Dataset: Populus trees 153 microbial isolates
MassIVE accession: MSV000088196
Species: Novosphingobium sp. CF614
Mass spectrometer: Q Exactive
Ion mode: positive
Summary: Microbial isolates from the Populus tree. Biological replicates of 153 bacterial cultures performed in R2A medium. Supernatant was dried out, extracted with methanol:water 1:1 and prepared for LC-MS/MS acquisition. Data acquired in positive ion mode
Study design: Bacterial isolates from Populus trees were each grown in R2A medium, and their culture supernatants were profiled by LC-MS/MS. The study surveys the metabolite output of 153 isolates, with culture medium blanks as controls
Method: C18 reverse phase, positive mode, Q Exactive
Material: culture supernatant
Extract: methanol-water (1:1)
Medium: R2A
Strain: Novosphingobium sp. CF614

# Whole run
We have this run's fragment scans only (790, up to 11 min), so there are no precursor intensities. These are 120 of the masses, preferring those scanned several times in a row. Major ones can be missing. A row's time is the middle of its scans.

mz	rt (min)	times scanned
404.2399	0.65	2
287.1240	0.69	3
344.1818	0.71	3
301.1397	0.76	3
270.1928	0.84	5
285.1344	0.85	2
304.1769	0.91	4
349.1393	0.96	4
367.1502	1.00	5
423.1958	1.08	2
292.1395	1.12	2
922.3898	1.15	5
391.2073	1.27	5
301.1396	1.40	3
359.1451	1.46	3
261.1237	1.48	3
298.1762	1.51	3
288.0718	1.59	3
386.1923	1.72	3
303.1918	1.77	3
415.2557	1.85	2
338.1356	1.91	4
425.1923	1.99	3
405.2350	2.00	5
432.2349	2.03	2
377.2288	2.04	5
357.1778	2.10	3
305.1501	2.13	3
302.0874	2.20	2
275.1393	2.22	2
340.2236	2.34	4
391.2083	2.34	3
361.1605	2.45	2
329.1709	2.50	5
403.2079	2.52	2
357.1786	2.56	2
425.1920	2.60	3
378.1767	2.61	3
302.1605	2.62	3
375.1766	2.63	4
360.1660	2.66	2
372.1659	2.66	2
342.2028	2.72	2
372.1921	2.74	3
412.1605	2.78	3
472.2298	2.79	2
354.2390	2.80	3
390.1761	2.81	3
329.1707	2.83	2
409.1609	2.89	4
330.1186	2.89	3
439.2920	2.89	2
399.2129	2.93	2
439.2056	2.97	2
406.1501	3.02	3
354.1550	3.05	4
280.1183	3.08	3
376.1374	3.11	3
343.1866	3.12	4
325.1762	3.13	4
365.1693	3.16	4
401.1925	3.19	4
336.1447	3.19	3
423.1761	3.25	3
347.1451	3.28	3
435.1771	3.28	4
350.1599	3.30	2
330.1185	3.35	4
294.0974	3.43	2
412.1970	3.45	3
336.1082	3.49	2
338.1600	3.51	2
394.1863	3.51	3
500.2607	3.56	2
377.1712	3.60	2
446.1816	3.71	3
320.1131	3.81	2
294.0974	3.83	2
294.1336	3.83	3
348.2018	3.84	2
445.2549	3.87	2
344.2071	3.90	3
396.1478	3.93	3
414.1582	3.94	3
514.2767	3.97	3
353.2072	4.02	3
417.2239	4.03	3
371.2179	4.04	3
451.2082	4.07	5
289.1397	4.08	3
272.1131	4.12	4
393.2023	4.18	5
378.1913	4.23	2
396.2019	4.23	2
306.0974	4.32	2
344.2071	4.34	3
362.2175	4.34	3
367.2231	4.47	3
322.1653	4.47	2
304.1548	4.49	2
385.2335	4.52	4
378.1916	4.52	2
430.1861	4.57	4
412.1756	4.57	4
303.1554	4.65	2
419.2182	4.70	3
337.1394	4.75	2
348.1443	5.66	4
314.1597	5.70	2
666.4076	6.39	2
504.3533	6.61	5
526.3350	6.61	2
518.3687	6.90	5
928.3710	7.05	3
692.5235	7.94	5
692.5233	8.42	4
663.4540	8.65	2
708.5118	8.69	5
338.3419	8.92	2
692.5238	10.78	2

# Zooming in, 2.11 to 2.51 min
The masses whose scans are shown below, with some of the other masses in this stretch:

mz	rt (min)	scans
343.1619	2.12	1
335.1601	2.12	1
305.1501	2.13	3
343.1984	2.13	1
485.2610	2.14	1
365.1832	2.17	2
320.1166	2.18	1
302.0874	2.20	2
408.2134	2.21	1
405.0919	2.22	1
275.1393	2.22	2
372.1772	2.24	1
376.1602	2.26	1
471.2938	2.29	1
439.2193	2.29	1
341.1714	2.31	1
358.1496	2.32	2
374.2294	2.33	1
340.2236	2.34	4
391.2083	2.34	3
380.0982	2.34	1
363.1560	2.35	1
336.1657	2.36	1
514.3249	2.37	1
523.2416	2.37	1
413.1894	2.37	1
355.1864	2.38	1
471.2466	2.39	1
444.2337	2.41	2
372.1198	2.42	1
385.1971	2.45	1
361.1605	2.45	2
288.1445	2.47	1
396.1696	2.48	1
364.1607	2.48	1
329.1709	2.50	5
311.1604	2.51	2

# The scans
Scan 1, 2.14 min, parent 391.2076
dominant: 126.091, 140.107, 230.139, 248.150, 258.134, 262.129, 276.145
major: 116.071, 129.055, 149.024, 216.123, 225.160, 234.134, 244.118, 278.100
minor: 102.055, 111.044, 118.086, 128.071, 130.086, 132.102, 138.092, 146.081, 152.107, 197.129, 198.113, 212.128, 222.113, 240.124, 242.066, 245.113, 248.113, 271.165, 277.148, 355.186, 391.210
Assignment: Likely formula C17H30N2O8 ([M+H]+, ion C17H31N2O8+).
Peaks:
- 391.210: precursor
- 355.186: C17H27N2O6+ loss of 2 H2O
- 276.145: C12H22NO6+
- 271.165: C13H23N2O4+
- 262.129: C11H20NO6+
- 258.134: C12H20NO5+
- 248.150: C11H22NO5+
- 248.113: C10H18NO6+
- 245.113: C10H17N2O5+
- 244.118: C11H18NO5+
- 240.124: C12H18NO4+
- 234.134: C10H20NO5+
- 230.139: C11H20NO4+
- 225.160: C12H21N2O2+
- 216.123: C10H18NO4+
- 212.128: C11H18NO3+
- 198.113: C10H16NO3+
- 197.129: C10H17N2O2+
- 152.107: C9H14NO+
- 149.024: C8H5O3+
- 146.081: C6H12NO3+
- 140.107: C8H14NO+
- 138.092: C8H12NO+
- 132.102: C6H14NO2+
- 130.086: C6H12NO2+
- 129.055: C6H9O3+
- 128.071: C6H10NO2+
- 126.091: C7H12NO+
- 118.086: C5H12NO2+
- 116.071: C5H10NO2+
- 111.044: C6H7O2+
- 102.055: C4H8NO2+

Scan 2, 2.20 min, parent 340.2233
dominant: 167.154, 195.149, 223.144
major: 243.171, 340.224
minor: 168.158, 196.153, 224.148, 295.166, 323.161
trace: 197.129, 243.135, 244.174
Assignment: Tentative composition C17H30N3O4+.
Peaks:
- 340.224: precursor
- 295.166: C15H23N2O4+ loss of C2H7N
- 243.171: C12H23N2O3+ loss of C5H7NO
- 223.144: C12H19N2O2+
- 195.149: C11H19N2O+
- 167.154: C10H19N2+

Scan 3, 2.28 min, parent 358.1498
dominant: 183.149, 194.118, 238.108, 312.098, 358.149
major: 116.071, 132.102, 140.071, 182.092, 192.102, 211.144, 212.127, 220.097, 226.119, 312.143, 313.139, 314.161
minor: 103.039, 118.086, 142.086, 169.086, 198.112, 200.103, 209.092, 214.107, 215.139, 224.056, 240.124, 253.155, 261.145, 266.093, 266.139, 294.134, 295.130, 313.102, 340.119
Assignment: Tentative composition C16H24NO8+.
Peaks:
- 358.149: precursor
- 314.161: C15H24NO6+ loss of CO2
- 312.143: C15H22NO6+ loss of CH2O2
- 294.134: C15H20NO5+ loss of CH2O2 + H2O
- 266.139: C14H20NO4+ loss of C2H4O4
- 240.124: C12H18NO4+
- 238.108: C12H16NO4+
- 224.056: C10H10NO5+
- 220.097: C12H14NO3+
- 214.107: C10H16NO4+
- 212.127: C11H18NO3+
- 198.112: C10H16NO3+
- 194.118: C11H16NO2+
- 192.102: C11H14NO2+
- 169.086: C9H13O3+
- 142.086: C7H12NO2+
- 140.071: C7H10NO2+
- 132.102: C6H14NO2+
- 118.086: C5H12NO2+
- 116.071: C5H10NO2+
- 103.039: C4H7O3+

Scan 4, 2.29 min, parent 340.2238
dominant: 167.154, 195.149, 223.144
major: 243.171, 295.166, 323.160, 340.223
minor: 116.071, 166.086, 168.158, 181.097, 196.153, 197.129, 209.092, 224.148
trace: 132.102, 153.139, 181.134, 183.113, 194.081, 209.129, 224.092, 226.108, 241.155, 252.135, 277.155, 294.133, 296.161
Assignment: Likely formula C17H29N3O4 ([M+H]+, ion C17H30N3O4+).
Peaks:
- 340.223: precursor
- 295.166: C15H23N2O4+ loss of C2H7N
- 243.171: C12H23N2O3+ loss of C5H7NO
- 226.108: C11H16NO4+
- 223.144: C12H19N2O2+
- 209.092: C10H13N2O3+
- 197.129: C10H17N2O2+
- 195.149: C11H19N2O+
- 181.097: C9H13N2O2+
- 167.154: C10H19N2+
- 166.086: C9H12NO2+
- 116.071: C5H10NO2+

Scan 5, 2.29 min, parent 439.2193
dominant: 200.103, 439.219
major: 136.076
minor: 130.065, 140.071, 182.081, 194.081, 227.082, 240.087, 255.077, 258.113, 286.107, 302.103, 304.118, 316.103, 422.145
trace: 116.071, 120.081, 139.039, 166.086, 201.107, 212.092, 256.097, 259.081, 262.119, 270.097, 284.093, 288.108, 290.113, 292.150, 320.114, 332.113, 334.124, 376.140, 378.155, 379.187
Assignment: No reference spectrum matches. Formula: undetermined. Low-mass fragments fit 140.071 C7H10NO2+, 136.076 C8H10NO+, 130.065 C9H8N+.

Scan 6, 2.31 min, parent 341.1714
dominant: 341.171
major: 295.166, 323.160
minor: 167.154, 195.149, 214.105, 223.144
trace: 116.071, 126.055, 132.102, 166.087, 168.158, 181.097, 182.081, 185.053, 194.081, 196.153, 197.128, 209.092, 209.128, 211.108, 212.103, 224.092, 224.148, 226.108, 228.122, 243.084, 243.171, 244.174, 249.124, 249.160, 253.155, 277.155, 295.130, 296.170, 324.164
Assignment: Likely formula C16H24N2O6 ([M+H]+, ion C16H25N2O6+).
Peaks:
- 341.171: precursor
- 323.160: C16H23N2O5+ loss of H2O
- 295.166: C15H23N2O4+ loss of CH2O2
- 277.155: C15H21N2O3+ loss of CH2O2 + H2O
- 253.155: C13H21N2O3+ loss of C3H4O3
- 249.124: C13H17N2O3+ loss of C3H8O3
- 243.171: C12H23N2O3+ loss of C4H2O3
- 226.108: C11H16NO4+
- 223.144: C12H19N2O2+
- 209.092: C10H13N2O3+
- 197.128: C10H17N2O2+
- 195.149: C11H19N2O+
- 181.097: C9H13N2O2+
- 167.154: C10H19N2+
- 166.087: C9H12NO2+
- 132.102: C6H14NO2+
- 116.071: C5H10NO2+

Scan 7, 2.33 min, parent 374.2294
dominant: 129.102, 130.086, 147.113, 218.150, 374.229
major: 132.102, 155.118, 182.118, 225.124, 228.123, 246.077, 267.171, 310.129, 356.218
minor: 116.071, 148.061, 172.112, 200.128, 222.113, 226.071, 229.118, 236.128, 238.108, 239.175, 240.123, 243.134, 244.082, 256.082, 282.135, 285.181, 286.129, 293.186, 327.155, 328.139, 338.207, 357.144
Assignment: Likely formula C17H31N3O6 ([M+H]+, ion C17H32N3O6+).
Peaks:
- 374.229: precursor
- 356.218: C17H30N3O5+ loss of H2O
- 338.207: C17H28N3O4+ loss of 2 H2O
- 293.186: C16H25N2O3+
- 286.129: C13H20NO6+ loss of C4H12N2
- 285.181: C14H25N2O4+ loss of C3H7NO2
- 282.135: C14H20NO5+
- 267.171: C14H23N2O3+
- 244.082: C10H14NO6+
- 243.134: C11H19N2O4+
- 240.123: C12H18NO4+
- 239.175: C13H23N2O2+
- 229.118: C10H17N2O4+
- 228.123: C11H18NO4+
- 225.124: C11H17N2O3+
- 218.150: C9H20N3O3+
- 200.128: C10H18NO3+
- 182.118: C10H16NO2+
- 172.112: C12H14N+
- 155.118: C8H15N2O+
- 148.061: C5H10NO4+
- 147.113: C6H15N2O2+
- 132.102: C6H14NO2+
- 130.086: C6H12NO2+
- 129.102: C6H13N2O+
- 116.071: C5H10NO2+

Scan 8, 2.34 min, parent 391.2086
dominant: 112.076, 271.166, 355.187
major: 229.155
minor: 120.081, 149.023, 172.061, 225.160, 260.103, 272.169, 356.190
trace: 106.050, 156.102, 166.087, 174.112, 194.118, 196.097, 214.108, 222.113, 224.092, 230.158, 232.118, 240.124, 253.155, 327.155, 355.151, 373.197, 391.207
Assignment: Likely formula C17H30N2O8 ([M+H]+, ion C17H31N2O8+). Class: Carboxylic acids and derivatives.
Peaks:
- 391.207: precursor
- 355.187: C17H27N2O6+ loss of 2 H2O
- 271.166: C13H23N2O4+
- 232.118: C10H18NO5+
- 229.155: C11H21N2O3+
- 225.160: C12H21N2O2+
- 172.061: C7H10NO4+
- 166.087: C9H12NO2+
- 149.023: C8H5O3+
- 120.081: C8H10N+
- 112.076: C6H10NO+
- 106.050: C3H8NO3+

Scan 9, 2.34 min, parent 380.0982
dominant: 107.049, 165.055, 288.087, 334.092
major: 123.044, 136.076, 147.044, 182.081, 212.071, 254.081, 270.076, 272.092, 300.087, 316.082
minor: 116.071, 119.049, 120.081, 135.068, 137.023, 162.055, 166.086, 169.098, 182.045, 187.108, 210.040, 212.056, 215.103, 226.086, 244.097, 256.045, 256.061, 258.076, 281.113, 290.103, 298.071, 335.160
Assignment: Tentative composition C17H18NO9+.
Peaks:
- 334.092: C16H16NO7+ loss of CH2O2
- 316.082: C16H14NO6+ loss of CH2O2 + H2O
- 300.087: C16H14NO5+ loss of CH4O4
- 298.071: C16H12NO5+
- 290.103: C15H16NO5+ loss of C2H2O4
- 288.087: C15H14NO5+ loss of C2H4O4
- 272.092: C15H14NO4+
- 270.076: C15H12NO4+
- 258.076: C14H12NO4+
- 256.061: C14H10NO4+
- 256.045: C10H10NO7+
- 254.081: C15H12NO3+
- 244.097: C14H14NO3+
- 226.086: C14H12NO2+
- 212.071: C13H10NO2+
- 212.056: C9H10NO5+
- 210.040: C9H8NO5+
- 182.081: C9H12NO3+
- 182.045: C8H8NO4+
- 166.086: C9H12NO2+
- 165.055: C9H9O3+
- 162.055: C9H8NO2+
- 147.044: C9H7O2+
- 137.023: C7H5O3+
- 136.076: C8H10NO+
- 135.068: C8H9NO+•
- 123.044: C7H7O2+
- 120.081: C8H10N+
- 119.049: C8H7O+
- 116.071: C5H10NO2+
- 107.049: C7H7O+

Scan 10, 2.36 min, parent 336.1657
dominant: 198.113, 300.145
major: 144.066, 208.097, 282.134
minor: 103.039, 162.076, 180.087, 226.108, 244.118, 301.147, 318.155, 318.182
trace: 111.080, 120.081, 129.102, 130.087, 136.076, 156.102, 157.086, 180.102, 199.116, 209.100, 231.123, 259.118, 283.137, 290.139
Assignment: Likely formula C14H25NO8 ([M+H]+, ion C14H26NO8+).
Peaks:
- 318.155: C14H24NO7+ loss of H2O
- 300.145: C14H22NO6+ loss of 2 H2O
- 282.134: C14H20NO5+ loss of 3 H2O
- 244.118: C11H18NO5+ loss of C3H8O3
- 231.123: C11H19O5+
- 226.108: C11H16NO4+
- 208.097: C11H14NO3+
- 198.113: C10H16NO3+
- 180.087: C6H14NO5+
- 162.076: C6H12NO4+
- 157.086: C8H13O3+
- 144.066: C6H10NO3+
- 103.039: C4H7O3+

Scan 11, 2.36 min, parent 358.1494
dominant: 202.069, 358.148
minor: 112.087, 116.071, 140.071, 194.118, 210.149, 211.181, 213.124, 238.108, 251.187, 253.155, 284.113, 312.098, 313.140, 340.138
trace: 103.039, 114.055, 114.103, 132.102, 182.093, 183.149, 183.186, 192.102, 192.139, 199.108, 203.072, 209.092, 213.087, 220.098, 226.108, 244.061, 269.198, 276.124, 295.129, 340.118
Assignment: The ion is C16H24NO8+. A better scan would help confirm this.

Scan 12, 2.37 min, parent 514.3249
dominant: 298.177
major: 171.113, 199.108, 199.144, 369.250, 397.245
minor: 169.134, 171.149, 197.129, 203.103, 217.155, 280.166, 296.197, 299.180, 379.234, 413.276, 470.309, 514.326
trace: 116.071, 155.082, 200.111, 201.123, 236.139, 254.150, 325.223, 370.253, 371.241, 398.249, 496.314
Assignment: Likely formula C24H43N5O7 ([M+H]+, ion C24H44N5O7+).
Peaks:
- 514.326: precursor
- 413.276: C20H37N4O5+
- 397.245: C19H33N4O5+
- 379.234: C19H31N4O4+
- 369.250: C18H33N4O4+
- 298.177: C14H24N3O4+
- 296.197: C15H26N3O3+
- 280.166: C14H22N3O3+
- 217.155: C10H21N2O3+
- 203.103: C8H15N2O4+
- 199.144: C10H19N2O2+
- 199.108: C9H15N2O3+
- 197.129: C10H17N2O2+
- 171.149: C9H19N2O+
- 171.113: C8H15N2O2+
- 169.134: C9H17N2O+
Ranked candidates for C24H43N5O7 [M+H]+:
- CC(C)C(NC(=O)C(NC(=O)C(NC(=O)C1CCCN1C(=O)C(N)C(C)O)C(C)C)C(C)C)C(=O)O (in silico) 0.11
- other 0.89

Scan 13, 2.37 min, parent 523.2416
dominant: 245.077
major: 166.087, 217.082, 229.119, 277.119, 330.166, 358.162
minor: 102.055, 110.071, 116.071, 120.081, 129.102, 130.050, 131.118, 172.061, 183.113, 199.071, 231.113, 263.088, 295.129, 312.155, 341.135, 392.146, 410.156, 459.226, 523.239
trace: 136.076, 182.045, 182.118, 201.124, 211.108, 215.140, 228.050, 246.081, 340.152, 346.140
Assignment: Likely formula C24H34N4O9 ([M+H]+, ion C24H35N4O9+).
Peaks:
- 523.239: precursor
- 459.226: C23H31N4O6+ loss of CH2O2 + H2O
- 410.156: C18H24N3O8+
- 392.146: C18H22N3O7+
- 358.162: C15H24N3O7+
- 341.135: C15H21N2O7+
- 330.166: C14H24N3O6+
- 312.155: C14H22N3O5+
- 295.129: C14H19N2O5+
- 277.119: C14H17N2O4+
- 263.088: C9H15N2O7+
- 245.077: C9H13N2O6+
- 231.113: C13H15N2O2+
- 229.119: C10H17N2O4+
- 228.050: C9H10NO6+
- 217.082: C8H13N2O5+
- 211.108: C10H15N2O3+
- 201.124: C9H17N2O3+
- 199.071: C8H11N2O4+
- 183.113: C9H15N2O2+
- 182.118: C10H16NO2+
- 182.045: C8H8NO4+
- 172.061: C7H10NO4+
- 166.087: C9H12NO2+
- 136.076: C8H10NO+
- 131.118: C6H15N2O+
- 130.050: C5H8NO3+
- 129.102: C6H13N2O+
- 120.081: C8H10N+
- 116.071: C5H10NO2+
- 110.071: C5H8N3+
- 102.055: C4H8NO2+

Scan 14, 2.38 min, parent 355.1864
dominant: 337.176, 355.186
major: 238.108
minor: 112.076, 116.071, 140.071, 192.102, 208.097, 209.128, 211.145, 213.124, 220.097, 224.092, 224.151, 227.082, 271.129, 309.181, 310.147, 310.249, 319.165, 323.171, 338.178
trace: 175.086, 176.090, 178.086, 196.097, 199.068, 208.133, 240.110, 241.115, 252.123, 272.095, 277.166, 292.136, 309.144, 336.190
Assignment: The ion is C17H27N2O6+.
Peaks:
- 355.186: precursor
- 337.176: C17H25N2O5+ loss of H2O
- 319.165: C17H23N2O4+ loss of 2 H2O
- 309.181: C16H25N2O4+ loss of CH2O2
- 309.144: C15H21N2O5+ loss of C2H6O
- 277.166: C13H25O6+ loss of C4H2N2
- 271.129: C12H19N2O5+ loss of C5H8O
- 252.123: C13H18NO4+
- 238.108: C12H16NO4+
- 224.092: C11H14NO4+
- 220.097: C12H14NO3+
- 213.124: C10H17N2O3+
- 211.145: C11H19N2O2+
- 209.128: C11H17N2O2+
- 208.133: C12H18NO2+
- 208.097: C11H14NO3+
- 196.097: C10H14NO3+
- 192.102: C11H14NO2+
- 178.086: C10H12NO2+
- 175.086: C10H11N2O+
- 140.071: C7H10NO2+
- 116.071: C5H10NO2+
- 112.076: C6H10NO+

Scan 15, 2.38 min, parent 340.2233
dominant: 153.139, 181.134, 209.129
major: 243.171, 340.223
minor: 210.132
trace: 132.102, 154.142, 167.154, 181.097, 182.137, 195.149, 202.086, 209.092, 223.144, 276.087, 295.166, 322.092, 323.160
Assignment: Likely formula C17H29N3O4 ([M+H]+, ion C17H30N3O4+).
Peaks:
- 340.223: precursor
- 243.171: C12H23N2O3+ loss of C5H7NO
- 209.129: C11H17N2O2+
- 181.134: C10H17N2O+
- 181.097: C9H13N2O2+
- 153.139: C9H17N2+

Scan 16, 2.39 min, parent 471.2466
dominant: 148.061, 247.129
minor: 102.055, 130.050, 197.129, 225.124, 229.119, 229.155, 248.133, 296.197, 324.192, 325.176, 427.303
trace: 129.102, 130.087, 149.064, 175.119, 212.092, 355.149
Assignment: Likely formula C21H34N4O8 ([M+H]+, ion C21H35N4O8+). Class: Polypeptides.
Peaks:
- 325.176: C16H25N2O5+
- 324.192: C16H26N3O4+
- 296.197: C15H26N3O3+
- 247.129: C10H19N2O5+
- 229.155: C11H21N2O3+
- 229.119: C10H17N2O4+
- 225.124: C11H17N2O3+
- 197.129: C10H17N2O2+
- 175.119: C6H15N4O2+
- 148.061: C5H10NO4+
- 130.050: C5H8NO3+
- 102.055: C4H8NO2+

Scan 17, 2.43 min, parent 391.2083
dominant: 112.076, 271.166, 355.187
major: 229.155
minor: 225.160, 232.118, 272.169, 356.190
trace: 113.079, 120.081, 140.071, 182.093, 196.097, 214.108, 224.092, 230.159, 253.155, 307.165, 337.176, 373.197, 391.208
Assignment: Likely formula C17H30N2O8 ([M+H]+, ion C17H31N2O8+).
Peaks:
- 391.208: precursor
- 373.197: C17H29N2O7+ loss of H2O
- 355.187: C17H27N2O6+ loss of 2 H2O
- 271.166: C13H23N2O4+
- 232.118: C10H18NO5+
- 229.155: C11H21N2O3+
- 225.160: C12H21N2O2+
- 112.076: C6H10NO+

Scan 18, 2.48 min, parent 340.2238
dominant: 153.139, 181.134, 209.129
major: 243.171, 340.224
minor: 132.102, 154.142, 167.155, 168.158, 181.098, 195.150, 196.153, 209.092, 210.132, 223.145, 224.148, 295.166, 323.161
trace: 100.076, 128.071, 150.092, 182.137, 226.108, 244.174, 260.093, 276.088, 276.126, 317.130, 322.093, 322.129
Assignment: Likely formula C17H29N3O4 ([M+H]+, ion C17H30N3O4+).
Peaks:
- 340.224: precursor
- 295.166: C15H23N2O4+ loss of C2H7N
- 243.171: C12H23N2O3+ loss of C5H7NO
- 223.145: C12H19N2O2+
- 209.129: C11H17N2O2+
- 209.092: C10H13N2O3+
- 195.150: C11H19N2O+
- 181.134: C10H17N2O+
- 181.098: C9H13N2O2+
- 167.155: C10H19N2+
- 153.139: C9H17N2+
- 132.102: C6H14NO2+

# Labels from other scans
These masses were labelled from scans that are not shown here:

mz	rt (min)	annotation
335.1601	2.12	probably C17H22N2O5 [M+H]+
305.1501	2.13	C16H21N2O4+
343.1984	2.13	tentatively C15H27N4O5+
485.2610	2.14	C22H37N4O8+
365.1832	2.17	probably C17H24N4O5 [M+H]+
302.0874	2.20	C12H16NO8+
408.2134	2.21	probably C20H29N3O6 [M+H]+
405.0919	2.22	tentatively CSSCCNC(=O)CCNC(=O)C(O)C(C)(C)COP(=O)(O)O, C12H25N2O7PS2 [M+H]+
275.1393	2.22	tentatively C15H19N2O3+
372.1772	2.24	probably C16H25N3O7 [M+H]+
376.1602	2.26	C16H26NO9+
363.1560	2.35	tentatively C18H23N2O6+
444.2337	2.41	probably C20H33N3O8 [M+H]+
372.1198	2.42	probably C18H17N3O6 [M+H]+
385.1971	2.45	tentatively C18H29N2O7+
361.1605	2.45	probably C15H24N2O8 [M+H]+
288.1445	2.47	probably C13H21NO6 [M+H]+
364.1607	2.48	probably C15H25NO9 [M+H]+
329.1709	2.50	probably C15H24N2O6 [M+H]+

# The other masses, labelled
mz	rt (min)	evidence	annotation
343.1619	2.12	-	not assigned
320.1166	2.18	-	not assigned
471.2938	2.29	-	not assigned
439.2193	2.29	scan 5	not assigned
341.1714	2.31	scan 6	probably C16H24N2O6 [M+H]+
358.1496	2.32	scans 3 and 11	tentatively C16H24NO8+
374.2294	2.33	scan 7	probably C17H31N3O6 [M+H]+
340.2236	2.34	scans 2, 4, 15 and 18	probably C17H29N3O4 [M+H]+
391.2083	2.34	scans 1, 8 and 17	probably C17H30N2O8 [M+H]+
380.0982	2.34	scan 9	tentatively C17H18NO9+
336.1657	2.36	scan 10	probably C14H25NO8 [M+H]+
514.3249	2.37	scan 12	probably C24H43N5O7 [M+H]+
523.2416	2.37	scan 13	probably C24H34N4O9 [M+H]+
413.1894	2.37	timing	probably [M+Na]+ of the molecule that gives 391.2083 (C17H30N2O8)
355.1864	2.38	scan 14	C17H27N2O6+
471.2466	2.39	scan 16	probably C21H34N4O8 [M+H]+
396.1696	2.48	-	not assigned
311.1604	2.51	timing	probably [M+H-H2O]+ of the molecule that gives 329.1709 (C15H24N2O6)

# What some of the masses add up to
- At 2.34 min, 2 masses probably come from one molecule, C17H30N2O8: 391.2083 [M+H]+ and 413.1894 [M+Na]+.
- At 2.50 min, 2 masses probably come from one molecule, C15H24N2O6: 329.1709 [M+H]+ and 311.1604 [M+H-H2O]+.